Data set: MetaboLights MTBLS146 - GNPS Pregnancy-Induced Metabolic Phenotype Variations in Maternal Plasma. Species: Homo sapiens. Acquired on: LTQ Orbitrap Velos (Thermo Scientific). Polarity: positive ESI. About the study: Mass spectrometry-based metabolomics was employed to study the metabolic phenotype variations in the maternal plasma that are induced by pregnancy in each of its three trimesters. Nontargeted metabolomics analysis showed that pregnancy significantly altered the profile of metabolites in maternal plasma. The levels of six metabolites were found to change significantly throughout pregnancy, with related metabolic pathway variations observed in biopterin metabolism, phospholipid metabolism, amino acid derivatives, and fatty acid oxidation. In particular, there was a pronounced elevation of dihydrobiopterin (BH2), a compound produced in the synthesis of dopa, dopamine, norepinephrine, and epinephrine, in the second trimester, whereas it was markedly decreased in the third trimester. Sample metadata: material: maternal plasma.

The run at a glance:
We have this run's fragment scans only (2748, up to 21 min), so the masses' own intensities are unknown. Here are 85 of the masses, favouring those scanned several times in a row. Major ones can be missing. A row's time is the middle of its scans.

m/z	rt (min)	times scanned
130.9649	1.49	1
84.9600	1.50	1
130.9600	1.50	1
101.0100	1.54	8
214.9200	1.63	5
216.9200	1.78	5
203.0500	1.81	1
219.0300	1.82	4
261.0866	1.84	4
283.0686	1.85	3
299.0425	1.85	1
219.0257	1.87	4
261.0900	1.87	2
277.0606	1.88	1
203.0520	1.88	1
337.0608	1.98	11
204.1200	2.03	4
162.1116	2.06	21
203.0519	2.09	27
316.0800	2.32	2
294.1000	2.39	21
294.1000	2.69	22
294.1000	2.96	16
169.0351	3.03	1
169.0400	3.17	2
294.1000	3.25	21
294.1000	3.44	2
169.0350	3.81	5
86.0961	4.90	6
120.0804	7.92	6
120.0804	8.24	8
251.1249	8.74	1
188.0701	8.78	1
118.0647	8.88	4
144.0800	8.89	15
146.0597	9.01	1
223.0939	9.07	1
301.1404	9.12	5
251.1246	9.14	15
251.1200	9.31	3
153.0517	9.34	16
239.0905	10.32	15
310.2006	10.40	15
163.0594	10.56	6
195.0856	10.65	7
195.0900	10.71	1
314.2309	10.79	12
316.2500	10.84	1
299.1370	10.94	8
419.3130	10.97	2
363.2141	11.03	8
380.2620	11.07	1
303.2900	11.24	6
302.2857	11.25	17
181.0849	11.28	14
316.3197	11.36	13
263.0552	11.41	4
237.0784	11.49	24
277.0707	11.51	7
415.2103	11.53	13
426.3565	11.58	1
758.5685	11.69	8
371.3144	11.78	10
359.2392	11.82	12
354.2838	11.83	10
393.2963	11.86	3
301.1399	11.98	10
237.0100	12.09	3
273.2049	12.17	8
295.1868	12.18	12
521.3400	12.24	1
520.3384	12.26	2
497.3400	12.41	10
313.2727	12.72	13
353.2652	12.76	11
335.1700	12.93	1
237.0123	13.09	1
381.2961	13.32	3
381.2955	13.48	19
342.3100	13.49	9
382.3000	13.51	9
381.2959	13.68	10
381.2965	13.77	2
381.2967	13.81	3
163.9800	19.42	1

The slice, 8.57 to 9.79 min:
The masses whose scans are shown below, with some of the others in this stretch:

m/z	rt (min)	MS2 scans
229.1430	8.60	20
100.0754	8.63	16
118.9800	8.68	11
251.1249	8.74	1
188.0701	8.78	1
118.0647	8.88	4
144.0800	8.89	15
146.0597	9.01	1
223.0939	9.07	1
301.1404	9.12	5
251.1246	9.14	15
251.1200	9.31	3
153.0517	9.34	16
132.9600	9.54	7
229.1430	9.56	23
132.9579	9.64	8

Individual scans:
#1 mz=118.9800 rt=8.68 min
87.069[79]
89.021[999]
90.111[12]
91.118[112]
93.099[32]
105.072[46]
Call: Reads as inorganic or metal-containing ion. This scan alone may not settle the call.

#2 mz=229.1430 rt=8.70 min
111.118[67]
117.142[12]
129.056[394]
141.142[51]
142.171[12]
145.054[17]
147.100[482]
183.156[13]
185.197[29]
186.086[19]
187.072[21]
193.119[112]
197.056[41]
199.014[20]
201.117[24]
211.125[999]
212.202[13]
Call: Tentative composition C12H21O4+. This scan alone may not settle the call. Some main peaks are unassigned, so the spectrum may be mixed.

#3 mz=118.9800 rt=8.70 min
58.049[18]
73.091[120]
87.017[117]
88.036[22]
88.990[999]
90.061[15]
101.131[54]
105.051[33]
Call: Reads as inorganic or metal-containing ion. This scan alone may not settle the call.

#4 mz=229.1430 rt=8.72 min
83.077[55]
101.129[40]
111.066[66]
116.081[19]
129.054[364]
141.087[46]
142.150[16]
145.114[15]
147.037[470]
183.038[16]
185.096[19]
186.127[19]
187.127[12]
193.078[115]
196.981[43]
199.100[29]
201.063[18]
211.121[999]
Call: Tentative composition C12H21O4+. This scan alone may not settle the call. Some main peaks are unassigned, so the spectrum may be mixed.

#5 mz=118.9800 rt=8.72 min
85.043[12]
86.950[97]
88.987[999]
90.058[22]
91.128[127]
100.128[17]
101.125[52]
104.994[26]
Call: Reads as inorganic or metal-containing ion. This scan alone may not settle the call.

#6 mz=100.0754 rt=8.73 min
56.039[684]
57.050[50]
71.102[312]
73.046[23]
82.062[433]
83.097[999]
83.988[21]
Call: Tentative composition C5H10NO+. This scan alone may not settle the call. Some main peaks are unassigned, so the spectrum may be mixed.

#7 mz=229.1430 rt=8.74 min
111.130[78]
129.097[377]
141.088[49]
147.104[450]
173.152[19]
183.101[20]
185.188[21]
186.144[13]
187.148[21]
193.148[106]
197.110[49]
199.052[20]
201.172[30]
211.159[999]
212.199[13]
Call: Tentative composition C12H21O4+. This scan alone may not settle the call. Some main peaks are unassigned, so the spectrum may be mixed.

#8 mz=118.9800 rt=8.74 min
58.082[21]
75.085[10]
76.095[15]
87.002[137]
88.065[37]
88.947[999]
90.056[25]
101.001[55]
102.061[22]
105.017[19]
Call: Reads as inorganic or metal-containing ion. This scan alone may not settle the call.

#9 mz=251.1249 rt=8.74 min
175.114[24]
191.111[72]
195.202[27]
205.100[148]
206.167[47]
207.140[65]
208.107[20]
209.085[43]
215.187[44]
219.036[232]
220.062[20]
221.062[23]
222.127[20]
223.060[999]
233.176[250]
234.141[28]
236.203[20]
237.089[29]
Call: Tentative composition C12H20NaO4+. Another ion of the same compound would help confirm this. Some main peaks are unassigned, so the spectrum may be mixed.

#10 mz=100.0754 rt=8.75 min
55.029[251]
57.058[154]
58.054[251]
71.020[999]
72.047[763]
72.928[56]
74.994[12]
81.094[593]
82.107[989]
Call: Tentative composition C5H10NO+. Some main peaks are unassigned, so the spectrum may be mixed.

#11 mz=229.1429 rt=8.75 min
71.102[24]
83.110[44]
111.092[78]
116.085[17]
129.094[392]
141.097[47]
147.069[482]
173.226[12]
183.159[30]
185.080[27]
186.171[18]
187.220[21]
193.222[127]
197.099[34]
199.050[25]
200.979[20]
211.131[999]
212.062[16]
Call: Tentative composition C12H21O4+. This scan alone may not settle the call. Some main peaks are unassigned, so the spectrum may be mixed.

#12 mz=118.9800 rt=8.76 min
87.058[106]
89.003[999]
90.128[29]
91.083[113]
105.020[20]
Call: Reads as inorganic or metal-containing ion. This scan alone may not settle the call.

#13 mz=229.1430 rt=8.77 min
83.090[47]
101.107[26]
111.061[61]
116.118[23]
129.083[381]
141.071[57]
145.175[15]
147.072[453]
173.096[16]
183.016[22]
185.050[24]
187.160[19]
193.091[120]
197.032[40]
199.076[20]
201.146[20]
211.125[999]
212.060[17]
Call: Tentative composition C12H21O4+. This scan alone may not settle the call. Some main peaks are unassigned, so the spectrum may be mixed.

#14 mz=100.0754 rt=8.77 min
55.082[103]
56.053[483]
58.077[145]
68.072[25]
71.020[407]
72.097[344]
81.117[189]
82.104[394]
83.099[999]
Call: Tentative composition C5H10NO+. This scan alone may not settle the call. Some main peaks are unassigned, so the spectrum may be mixed.

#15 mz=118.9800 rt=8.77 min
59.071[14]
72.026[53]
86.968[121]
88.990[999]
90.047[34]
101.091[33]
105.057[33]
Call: Reads as inorganic or metal-containing ion. This scan alone may not settle the call.

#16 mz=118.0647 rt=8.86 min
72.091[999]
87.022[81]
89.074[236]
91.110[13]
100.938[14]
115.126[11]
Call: Tentative composition C8H8N+. This scan alone may not settle the call. Some main peaks are unassigned, so the spectrum may be mixed.

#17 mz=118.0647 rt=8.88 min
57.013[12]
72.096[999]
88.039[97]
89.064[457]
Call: Tentative composition C8H8N+. This scan alone may not settle the call. Some main peaks are unassigned, so the spectrum may be mixed.

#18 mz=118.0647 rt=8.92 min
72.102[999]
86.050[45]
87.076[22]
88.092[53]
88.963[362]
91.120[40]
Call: Tentative composition C8H8N+. This scan alone may not settle the call. Some main peaks are unassigned, so the spectrum may be mixed.

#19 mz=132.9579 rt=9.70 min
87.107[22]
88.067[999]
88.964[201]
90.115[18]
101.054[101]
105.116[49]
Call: Reads as inorganic or metal-containing ion. This scan alone may not settle the call.

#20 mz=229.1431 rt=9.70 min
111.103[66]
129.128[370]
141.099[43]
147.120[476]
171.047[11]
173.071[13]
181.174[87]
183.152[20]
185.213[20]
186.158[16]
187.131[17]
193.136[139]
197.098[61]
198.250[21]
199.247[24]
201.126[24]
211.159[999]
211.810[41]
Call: The ion is C12H21O4+. This scan alone may not settle the call. Some main peaks are unassigned, so the spectrum may be mixed.

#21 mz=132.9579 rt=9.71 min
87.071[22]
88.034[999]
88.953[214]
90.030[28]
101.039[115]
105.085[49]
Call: Reads as inorganic or metal-containing ion. This scan alone may not settle the call.

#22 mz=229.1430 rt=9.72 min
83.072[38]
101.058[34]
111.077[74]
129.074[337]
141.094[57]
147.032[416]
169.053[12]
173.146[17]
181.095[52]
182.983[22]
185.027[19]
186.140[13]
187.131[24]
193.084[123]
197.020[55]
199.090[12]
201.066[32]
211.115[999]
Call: The ion is C12H21O4+. This scan alone may not settle the call. Some main peaks are unassigned, so the spectrum may be mixed.

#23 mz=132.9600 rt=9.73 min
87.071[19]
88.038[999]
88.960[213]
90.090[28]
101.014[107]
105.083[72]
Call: Reads as inorganic or metal-containing ion. This scan alone may not settle the call.

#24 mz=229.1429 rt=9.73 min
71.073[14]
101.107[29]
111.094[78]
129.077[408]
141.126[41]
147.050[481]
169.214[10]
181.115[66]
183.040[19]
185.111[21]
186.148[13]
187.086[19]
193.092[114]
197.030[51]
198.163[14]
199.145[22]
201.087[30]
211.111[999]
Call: The ion is C12H21O4+. This scan alone may not settle the call. Some main peaks are unassigned, so the spectrum may be mixed.

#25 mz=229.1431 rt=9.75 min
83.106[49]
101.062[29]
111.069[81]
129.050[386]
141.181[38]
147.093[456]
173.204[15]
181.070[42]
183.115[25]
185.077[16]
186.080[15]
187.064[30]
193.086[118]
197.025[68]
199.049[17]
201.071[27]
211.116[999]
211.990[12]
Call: Tentative composition C12H21O4+. This scan alone may not settle the call. Some main peaks are unassigned, so the spectrum may be mixed.

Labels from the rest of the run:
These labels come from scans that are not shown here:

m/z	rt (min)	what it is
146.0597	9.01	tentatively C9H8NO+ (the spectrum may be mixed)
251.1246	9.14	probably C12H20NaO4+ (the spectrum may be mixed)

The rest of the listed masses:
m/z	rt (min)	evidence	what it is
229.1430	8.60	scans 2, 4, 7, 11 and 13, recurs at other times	tentatively C12H21O4+ (the spectrum may be mixed) (perhaps background, or a peak's tail)
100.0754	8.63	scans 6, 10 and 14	tentatively C5H10NO+ (the spectrum may be mixed)
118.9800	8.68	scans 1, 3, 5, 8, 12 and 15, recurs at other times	probably an inorganic or metal-containing ion (perhaps background, or a peak's tail)
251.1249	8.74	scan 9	tentatively C12H20NaO4+ (the spectrum may be mixed)
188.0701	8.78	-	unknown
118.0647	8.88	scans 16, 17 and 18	tentatively C8H8N+ (the spectrum may be mixed)
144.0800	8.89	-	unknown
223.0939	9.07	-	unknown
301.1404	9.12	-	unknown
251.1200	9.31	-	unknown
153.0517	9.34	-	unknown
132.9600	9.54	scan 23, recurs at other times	probably an inorganic or metal-containing ion (perhaps background, or a peak's tail)
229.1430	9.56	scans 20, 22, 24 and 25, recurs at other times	probably C12H21O4+ (the spectrum may be mixed) (perhaps background, or a peak's tail)
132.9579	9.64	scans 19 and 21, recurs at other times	probably an inorganic or metal-containing ion (perhaps background, or a peak's tail)